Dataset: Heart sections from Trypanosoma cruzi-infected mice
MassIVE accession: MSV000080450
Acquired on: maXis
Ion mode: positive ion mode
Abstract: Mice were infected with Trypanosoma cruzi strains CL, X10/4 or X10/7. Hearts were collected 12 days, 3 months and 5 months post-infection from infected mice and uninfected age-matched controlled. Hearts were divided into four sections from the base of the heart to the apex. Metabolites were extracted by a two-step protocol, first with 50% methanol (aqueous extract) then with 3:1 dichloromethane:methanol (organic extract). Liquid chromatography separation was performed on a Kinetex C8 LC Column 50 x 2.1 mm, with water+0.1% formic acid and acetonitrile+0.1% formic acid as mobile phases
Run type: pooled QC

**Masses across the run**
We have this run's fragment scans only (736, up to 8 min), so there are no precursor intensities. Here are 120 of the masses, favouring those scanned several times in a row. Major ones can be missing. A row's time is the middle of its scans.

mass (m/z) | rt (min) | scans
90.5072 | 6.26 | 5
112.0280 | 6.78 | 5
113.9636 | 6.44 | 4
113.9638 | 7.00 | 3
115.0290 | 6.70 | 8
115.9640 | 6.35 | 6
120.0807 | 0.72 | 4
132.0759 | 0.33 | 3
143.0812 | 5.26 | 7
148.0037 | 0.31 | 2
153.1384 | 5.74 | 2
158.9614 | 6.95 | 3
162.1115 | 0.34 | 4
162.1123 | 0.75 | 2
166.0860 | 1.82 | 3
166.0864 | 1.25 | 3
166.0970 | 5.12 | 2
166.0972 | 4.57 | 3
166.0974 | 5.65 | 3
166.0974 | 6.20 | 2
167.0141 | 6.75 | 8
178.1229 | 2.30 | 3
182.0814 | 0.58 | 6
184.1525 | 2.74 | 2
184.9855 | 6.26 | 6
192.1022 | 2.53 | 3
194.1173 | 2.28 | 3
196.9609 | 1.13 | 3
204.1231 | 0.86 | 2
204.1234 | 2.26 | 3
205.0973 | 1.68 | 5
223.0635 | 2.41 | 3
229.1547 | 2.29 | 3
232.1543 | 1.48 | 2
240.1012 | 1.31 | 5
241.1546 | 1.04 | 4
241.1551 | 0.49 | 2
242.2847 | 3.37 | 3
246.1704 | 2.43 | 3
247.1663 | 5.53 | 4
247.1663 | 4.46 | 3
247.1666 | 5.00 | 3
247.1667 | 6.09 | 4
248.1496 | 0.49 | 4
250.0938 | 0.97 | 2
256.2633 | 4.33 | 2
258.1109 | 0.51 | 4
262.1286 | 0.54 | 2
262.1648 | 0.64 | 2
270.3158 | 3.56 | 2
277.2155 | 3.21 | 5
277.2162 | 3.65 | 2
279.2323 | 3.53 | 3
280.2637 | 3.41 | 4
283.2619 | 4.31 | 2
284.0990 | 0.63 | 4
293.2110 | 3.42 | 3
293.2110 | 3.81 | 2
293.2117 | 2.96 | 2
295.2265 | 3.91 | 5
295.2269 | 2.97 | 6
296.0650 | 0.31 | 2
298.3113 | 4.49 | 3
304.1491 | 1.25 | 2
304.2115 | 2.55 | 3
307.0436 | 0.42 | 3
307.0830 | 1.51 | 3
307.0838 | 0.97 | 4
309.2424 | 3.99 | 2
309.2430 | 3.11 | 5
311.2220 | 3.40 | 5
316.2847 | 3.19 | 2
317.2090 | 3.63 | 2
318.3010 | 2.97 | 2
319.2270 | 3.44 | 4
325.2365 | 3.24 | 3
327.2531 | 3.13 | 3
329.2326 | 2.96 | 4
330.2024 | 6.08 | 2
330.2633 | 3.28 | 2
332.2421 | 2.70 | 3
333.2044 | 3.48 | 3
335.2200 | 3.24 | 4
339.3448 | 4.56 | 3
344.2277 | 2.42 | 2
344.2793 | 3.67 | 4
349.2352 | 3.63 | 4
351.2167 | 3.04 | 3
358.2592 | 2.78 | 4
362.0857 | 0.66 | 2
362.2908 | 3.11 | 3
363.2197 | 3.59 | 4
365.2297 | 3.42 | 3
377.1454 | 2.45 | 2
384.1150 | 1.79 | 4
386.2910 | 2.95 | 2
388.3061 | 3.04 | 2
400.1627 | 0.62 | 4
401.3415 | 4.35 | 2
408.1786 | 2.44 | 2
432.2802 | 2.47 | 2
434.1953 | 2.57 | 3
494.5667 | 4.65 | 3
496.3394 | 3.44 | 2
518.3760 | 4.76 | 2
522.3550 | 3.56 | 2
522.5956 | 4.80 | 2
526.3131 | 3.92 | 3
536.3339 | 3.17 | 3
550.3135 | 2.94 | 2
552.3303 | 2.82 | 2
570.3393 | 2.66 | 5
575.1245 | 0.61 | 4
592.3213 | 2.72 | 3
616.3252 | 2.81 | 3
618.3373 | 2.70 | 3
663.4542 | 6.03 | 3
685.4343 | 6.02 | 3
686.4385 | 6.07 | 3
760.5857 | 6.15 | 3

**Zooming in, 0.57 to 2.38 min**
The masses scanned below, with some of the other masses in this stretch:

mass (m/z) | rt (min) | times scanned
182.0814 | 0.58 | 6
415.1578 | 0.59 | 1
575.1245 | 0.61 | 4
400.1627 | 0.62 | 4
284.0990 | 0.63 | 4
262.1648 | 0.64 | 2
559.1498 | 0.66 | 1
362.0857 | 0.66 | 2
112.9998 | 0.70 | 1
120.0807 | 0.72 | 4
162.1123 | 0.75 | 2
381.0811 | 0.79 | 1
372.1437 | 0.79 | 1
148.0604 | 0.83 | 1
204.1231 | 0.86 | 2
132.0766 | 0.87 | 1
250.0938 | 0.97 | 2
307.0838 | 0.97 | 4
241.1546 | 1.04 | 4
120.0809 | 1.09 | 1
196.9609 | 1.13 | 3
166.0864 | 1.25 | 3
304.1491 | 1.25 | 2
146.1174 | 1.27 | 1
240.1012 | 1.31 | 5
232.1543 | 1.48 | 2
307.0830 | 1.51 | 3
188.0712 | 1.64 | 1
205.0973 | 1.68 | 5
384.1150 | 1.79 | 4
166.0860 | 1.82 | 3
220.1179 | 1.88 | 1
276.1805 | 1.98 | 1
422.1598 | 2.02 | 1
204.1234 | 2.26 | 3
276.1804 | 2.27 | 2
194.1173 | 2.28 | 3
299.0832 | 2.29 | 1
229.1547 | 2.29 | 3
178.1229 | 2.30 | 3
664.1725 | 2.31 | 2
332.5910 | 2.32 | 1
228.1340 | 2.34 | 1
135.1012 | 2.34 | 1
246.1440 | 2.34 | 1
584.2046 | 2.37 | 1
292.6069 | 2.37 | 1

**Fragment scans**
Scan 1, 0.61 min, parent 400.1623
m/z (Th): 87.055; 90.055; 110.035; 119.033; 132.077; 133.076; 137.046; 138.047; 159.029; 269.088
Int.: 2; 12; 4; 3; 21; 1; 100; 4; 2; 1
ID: Fragments with one fitting formula: 90.055 C3H8NO2+.

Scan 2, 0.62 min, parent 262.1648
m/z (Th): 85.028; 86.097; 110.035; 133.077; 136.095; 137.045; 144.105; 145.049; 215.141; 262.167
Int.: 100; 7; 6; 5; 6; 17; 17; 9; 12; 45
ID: Tentative composition C12H24NO5+. Class: Fatty Acyls.
Peak formulas, by exact mass: m/z 262.167 precursor; m/z 145.049 C6H9O4+; m/z 86.097 C5H12N+; m/z 85.028 C4H5O2+

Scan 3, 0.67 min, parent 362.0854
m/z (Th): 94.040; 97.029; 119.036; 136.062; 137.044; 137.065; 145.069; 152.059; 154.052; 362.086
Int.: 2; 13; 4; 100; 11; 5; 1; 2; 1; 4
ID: Likely formula C11H16N5O7P ([M+H]+, ion C11H17N5O7P+).
Peak formulas, by exact mass: m/z 362.086 precursor; m/z 136.062 C5H6N5+; m/z 97.029 C5H5O2+

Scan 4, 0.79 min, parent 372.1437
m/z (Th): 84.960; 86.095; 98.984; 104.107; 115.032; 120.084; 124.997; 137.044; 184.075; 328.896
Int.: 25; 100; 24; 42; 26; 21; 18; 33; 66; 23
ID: Fragments with one fitting formula: 104.107 C5H14NO+, 86.095 C5H12N+. Possible markers: 104.107 (choline).

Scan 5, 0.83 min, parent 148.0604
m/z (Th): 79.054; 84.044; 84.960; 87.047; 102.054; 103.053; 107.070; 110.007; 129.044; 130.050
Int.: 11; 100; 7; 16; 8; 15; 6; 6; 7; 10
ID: Likely formula C5H9NO4 ([M+H]+, ion C5H10NO4+).
Possible structures for C5H9NO4 [M+H]+ (probability): glutamic acid, NC(CCC(=O)O)C(=O)O (0.36); 4-Hydroxyglutamate semialdehyde, NC(CC(O)C=O)C(=O)O (0.06); none of these (0.58)
Peak formulas, by exact mass: m/z 130.050 C5H8NO3+ loss of H2O; m/z 84.044 C4H6NO+ loss of CH2O2 + H2O

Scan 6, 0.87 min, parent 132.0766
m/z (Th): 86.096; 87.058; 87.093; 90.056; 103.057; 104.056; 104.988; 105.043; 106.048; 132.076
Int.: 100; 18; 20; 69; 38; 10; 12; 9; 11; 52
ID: Composition C4H10N3O2+; not identified further. A better scan would help confirm this. Much of the strong signal is not assigned to this ion.

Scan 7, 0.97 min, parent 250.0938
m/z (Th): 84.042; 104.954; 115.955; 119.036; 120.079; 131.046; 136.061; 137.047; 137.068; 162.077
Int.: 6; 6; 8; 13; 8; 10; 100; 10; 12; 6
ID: Composition C10H12N5O3+; not identified further.
Peak formulas, by exact mass: m/z 162.077 C7H8N5+ loss of C3H4O3; m/z 137.068 C5H7N5+•; m/z 137.047 C7H7NO2+•; m/z 136.061 C5H6N5+; m/z 131.046 C4H7N2O3+; m/z 119.036 C5H3N4+

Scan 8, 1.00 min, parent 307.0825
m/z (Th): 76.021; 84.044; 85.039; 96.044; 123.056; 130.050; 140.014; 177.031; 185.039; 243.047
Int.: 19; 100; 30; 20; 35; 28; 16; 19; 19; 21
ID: Fragments with one fitting formula: 85.039 C3H5N2O+, 84.044 C4H6NO+. Possible markers: 84.044 (glutamate or glutamine fragment).

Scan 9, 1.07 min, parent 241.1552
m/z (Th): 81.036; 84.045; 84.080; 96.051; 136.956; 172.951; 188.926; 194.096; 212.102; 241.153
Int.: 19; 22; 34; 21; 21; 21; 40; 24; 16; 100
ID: Tentative composition C12H21N2O3+. A better scan would help confirm this.

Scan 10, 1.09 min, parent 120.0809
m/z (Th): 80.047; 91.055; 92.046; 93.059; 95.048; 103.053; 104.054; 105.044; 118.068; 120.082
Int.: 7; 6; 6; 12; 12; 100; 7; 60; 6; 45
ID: Composition C8H10N+; not identified further. A better scan would help confirm this.
Peak formulas, by exact mass: m/z 120.082 precursor; m/z 103.053 C8H7+ loss of NH3; m/z 91.055 C7H7+ loss of CH3N

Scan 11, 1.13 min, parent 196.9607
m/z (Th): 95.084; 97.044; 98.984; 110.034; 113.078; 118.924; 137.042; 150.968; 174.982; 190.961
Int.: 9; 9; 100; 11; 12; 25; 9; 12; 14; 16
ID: Reads as inorganic or metal-containing ion. A better scan would help confirm this.

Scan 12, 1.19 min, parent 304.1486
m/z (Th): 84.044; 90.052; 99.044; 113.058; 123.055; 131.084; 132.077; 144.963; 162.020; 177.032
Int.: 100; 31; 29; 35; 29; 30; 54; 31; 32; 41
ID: Fragments with one fitting formula: 84.044 C4H6NO+. Possible markers: 84.044 (glutamate or glutamine fragment).

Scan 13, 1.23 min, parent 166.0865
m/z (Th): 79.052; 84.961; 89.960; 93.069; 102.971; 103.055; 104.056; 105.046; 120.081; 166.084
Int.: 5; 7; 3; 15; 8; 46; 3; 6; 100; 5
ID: [M+H]+ of C9H11NO2, probably Phenylalanine, NC(Cc1ccccc1)C(=O)O. A better scan would help confirm this.
Possible structures for C9H11NO2 [M+H]+ (probability): Phenylalanine, NC(Cc1ccccc1)C(=O)O (0.77); none of these (0.23)
Peak formulas, by exact mass: m/z 166.084 precursor; m/z 120.081 C8H10N+ phenylalanine immonium; m/z 103.055 C8H7+ loss of CH5NO2

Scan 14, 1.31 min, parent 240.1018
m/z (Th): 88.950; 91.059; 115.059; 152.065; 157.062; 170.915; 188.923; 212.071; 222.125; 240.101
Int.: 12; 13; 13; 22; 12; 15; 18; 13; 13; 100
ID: Tentative composition C15H14NO2+. A better scan would help confirm this. Much of the strong signal is not assigned to this ion.

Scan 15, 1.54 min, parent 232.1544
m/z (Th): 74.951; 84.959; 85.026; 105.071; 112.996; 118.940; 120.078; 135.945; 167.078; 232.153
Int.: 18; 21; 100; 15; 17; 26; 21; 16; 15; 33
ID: Tentative composition C11H22NO4+. Much of the strong signal is not assigned to this ion.

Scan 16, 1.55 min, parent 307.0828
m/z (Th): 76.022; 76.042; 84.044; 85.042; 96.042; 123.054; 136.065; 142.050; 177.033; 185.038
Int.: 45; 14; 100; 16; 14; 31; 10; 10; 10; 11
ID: Fragments with one fitting formula: 142.050 C6H8NO3+, 84.044 C4H6NO+. Possible markers: 84.044 (glutamate or glutamine fragment).

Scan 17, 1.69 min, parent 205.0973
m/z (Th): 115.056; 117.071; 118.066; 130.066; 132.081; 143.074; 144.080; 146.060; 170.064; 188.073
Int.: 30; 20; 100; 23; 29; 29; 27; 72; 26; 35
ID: [M+H]+ of C11H12N2O2, probably Tryptophan, NC(Cc1c[nH]c2ccccc12)C(=O)O.
Possible structures for C11H12N2O2 [M+H]+ (probability): Tryptophan, NC(Cc1c[nH]c2ccccc12)C(=O)O (0.80); none of these (0.20)
Peak formulas, by exact mass: m/z 146.060 C9H8NO+ loss of C2H5NO; m/z 144.080 C10H10N+ loss of CH3NO2; m/z 143.074 C10H9N+•; m/z 132.081 C9H10N+ from *Cc1c[nH]c2ccccc12; m/z 130.066 C9H8N+ indolylmethyl (quinolinium); m/z 118.066 C8H8N+ from *c1c[nH]c2ccccc12

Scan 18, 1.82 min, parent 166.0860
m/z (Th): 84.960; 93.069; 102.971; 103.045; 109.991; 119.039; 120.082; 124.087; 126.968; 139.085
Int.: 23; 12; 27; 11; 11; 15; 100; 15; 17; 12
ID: Composition C9H12NO2+; not identified further.

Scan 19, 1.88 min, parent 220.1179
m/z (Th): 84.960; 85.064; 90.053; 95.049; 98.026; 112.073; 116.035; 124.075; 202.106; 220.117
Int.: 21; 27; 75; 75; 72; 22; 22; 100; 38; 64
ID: [M+H]+ of C9H17NO5; best candidate, uncertain: pantothenic acid, CC(C)(CO)C(O)C(=O)NCCC(=O)O.

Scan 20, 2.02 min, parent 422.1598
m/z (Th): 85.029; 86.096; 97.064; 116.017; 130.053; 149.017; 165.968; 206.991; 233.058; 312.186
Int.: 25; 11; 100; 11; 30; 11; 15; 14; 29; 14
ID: Likely formula C16H27N3O8S ([M+H]+, ion C16H28N3O8S+). Class: Carboxylic acids and derivatives. A better scan would help confirm this.
Peak formulas, by exact mass: m/z 233.058 C8H13N2O4S+; m/z 149.017 C7H5N2S+; m/z 130.053 C8H6N2+•; m/z 116.017 C4H6NOS+; m/z 97.064 C6H9O+; m/z 86.096 C5H12N+; m/z 85.029 C4H5O2+

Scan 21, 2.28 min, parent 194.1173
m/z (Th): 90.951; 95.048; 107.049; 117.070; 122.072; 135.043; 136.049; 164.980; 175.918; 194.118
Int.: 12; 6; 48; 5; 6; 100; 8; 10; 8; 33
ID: Composition C11H16NO2+; not identified further. A better scan would help confirm this.
Peak formulas, by exact mass: m/z 194.118 precursor; m/z 135.043 C8H7O2+ loss of C3H9N; m/z 117.070 C9H9+ loss of C2H7NO2; m/z 107.049 C7H7O+ loss of C4H9NO

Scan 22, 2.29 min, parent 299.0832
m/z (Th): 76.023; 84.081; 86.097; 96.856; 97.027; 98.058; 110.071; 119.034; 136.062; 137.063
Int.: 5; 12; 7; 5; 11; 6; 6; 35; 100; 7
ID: Fragments with one fitting formula: 86.097 C5H12N+, 84.081 C5H10N+.

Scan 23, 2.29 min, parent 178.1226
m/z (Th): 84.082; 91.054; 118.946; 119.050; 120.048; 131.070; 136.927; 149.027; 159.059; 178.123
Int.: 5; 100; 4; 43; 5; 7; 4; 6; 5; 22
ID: Composition C11H16NO+; not identified further. A better scan would help confirm this.
Peak formulas, by exact mass: m/z 178.123 precursor; m/z 91.054 C7H7+ loss of C4H9NO

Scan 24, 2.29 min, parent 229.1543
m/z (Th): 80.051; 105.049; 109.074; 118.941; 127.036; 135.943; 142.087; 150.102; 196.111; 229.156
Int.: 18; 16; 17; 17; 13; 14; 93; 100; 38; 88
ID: Tentative composition C11H21N2O3+. A better scan would help confirm this.

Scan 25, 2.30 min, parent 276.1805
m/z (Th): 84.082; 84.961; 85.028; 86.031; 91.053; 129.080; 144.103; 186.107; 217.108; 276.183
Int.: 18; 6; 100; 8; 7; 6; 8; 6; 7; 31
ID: Tentative composition C13H26NO5+.
Peak formulas, by exact mass: m/z 217.108 C10H17O5+ loss of C3H9N; m/z 91.053 C7H7+; m/z 85.028 C4H5O2+

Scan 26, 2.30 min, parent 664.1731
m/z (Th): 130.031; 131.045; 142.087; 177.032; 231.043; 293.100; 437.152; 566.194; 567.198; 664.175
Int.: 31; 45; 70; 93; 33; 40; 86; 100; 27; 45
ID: Neutral losses: H3PO4 to 566.194. Fragments with one fitting formula: 142.087 C7H12NO2+.

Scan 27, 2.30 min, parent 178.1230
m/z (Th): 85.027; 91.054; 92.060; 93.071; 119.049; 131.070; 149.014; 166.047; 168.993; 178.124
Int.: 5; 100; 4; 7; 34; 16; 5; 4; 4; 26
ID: Composition C11H16NO+; not identified further. A better scan would help confirm this.
Peak formulas, by exact mass: m/z 178.124 precursor; m/z 119.049 C8H7O+ loss of C3H9N; m/z 91.054 C7H7+ loss of C4H9NO

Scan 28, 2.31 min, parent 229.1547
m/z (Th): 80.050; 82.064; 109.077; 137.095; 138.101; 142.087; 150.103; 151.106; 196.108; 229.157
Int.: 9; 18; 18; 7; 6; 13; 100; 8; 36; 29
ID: Likely formula C11H20N2O3 ([M+H]+, ion C11H21N2O3+). Class: Carboxylic acids and derivatives. A better scan would help confirm this.
Possible structures for C11H20N2O3 [M+H]+ (probability): H-Ile-Pro-OH, CCC(C)C(N)C(=O)N1CCCC1C(=O)O (0.08); Leucylproline, CC(C)CC(N)C(=O)N1CCCC1C(=O)O (0.05); none of these (0.87)
Peak formulas, by exact mass: m/z 229.157 precursor; m/z 196.108 C11H16O3+•; m/z 150.103 C10H14O+•; m/z 142.087 C7H12NO2+ loss of C4H9NO; m/z 109.077 C6H9N2+; m/z 82.064 C5H8N+; m/z 80.050 C5H6N+

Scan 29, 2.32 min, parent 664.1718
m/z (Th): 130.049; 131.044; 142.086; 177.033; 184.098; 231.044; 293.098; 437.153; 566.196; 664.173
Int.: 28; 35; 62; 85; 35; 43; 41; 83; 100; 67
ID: Neutral losses: H3PO4 to 566.196. Fragments with one fitting formula: 130.049 C5H8NO3+.

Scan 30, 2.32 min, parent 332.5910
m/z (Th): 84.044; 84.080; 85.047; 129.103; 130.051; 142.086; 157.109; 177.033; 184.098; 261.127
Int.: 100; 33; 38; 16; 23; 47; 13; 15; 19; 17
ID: Fragments with one fitting formula: 84.080 C5H10N+, 84.044 C4H6NO+. Possible markers: 84.080 (lysine or pipecolate immonium), 84.044 (glutamate or glutamine fragment).

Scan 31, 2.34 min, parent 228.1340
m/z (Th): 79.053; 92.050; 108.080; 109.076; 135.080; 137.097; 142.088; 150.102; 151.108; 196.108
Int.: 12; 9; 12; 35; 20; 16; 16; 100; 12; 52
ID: Tentative composition C10H18N3O3+. A better scan would help confirm this.
Peak formulas, by exact mass: m/z 196.108 C9H14N3O2+ loss of CH4O; m/z 150.102 C8H12N3+ loss of C2H6O3; m/z 137.097 C9H13O+ loss of CH5N3O2; m/z 135.080 C9H11O+ loss of CH7N3O2; m/z 109.076 C6H9N2+; m/z 108.080 C7H10N+; m/z 92.050 C6H6N+; m/z 79.053 C6H7+

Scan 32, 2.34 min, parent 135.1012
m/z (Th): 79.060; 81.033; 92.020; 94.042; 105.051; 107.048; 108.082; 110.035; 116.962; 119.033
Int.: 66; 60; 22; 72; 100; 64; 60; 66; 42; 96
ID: Tentative composition C6H15O3+. A better scan would help confirm this. Much of the strong signal is not assigned to this ion.

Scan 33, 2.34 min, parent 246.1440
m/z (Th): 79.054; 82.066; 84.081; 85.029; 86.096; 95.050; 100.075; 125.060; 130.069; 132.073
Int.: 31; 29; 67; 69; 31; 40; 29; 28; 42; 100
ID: Fragments with one fitting formula: 125.060 C7H9O2+, 86.096 C5H12N+, 85.029 C4H5O2+, 84.081 C5H10N+, 79.054 C6H7+. Possible markers: 86.096 (leucine or isoleucine immonium), 84.081 (lysine or pipecolate immonium).

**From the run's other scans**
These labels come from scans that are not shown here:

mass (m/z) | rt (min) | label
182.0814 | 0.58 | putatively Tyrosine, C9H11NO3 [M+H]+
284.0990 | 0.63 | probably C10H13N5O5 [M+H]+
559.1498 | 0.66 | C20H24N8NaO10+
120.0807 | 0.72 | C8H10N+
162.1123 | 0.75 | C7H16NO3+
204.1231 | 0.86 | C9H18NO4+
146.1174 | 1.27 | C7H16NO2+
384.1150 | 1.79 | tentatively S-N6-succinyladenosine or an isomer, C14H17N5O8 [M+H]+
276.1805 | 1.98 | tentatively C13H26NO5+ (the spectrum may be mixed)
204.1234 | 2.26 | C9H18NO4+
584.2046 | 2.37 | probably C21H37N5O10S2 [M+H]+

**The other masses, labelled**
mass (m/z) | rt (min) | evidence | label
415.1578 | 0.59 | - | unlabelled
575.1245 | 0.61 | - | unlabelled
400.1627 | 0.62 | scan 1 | unlabelled
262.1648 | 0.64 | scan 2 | tentatively C12H24NO5+
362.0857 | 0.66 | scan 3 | probably C11H16N5O7P [M+H]+
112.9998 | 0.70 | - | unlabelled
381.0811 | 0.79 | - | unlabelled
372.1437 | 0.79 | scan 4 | unlabelled
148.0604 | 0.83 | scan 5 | probably C5H9NO4 [M+H]+
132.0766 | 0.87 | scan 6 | probably C4H10N3O2+ (the spectrum may be mixed)
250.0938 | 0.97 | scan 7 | C10H12N5O3+
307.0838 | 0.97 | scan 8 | unlabelled
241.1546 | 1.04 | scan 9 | tentatively C12H21N2O3+
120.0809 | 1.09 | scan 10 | probably C8H10N+
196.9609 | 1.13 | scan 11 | probably an inorganic or metal-containing ion
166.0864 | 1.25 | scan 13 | likely Phenylalanine, C9H11NO2 [M+H]+
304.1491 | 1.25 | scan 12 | unlabelled
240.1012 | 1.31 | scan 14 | tentatively C15H14NO2+ (the spectrum may be mixed)
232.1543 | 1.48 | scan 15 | tentatively C11H22NO4+ (the spectrum may be mixed)
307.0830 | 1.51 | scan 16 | unlabelled
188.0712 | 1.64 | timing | probably [M+H-NH3]+ of the molecule that gives 205.0973 (likely Tryptophan)
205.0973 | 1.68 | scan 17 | likely Tryptophan, C11H12N2O2 [M+H]+
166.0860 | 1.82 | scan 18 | probably C9H12NO2+
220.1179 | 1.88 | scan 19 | tentatively pantothenic acid, C9H17NO5 [M+H]+
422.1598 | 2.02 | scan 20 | probably C16H27N3O8S [M+H]+
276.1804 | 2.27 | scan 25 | tentatively C13H26NO5+
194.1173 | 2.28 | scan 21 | probably C11H16NO2+
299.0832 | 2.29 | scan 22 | unlabelled
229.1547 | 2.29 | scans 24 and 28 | probably C11H20N2O3 [M+H]+
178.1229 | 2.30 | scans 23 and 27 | probably C11H16NO+
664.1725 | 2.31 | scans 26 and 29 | unlabelled
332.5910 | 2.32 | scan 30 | unlabelled
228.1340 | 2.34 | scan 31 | tentatively C10H18N3O3+
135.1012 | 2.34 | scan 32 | tentatively C6H15O3+ (the spectrum may be mixed)
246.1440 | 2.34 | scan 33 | unlabelled
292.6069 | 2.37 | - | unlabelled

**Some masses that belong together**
- At 1.68 min, 2 masses probably come from one molecule, likely Tryptophan (C11H12N2O2): 205.0973 [M+H]+ and 188.0712 [M+H-NH3]+.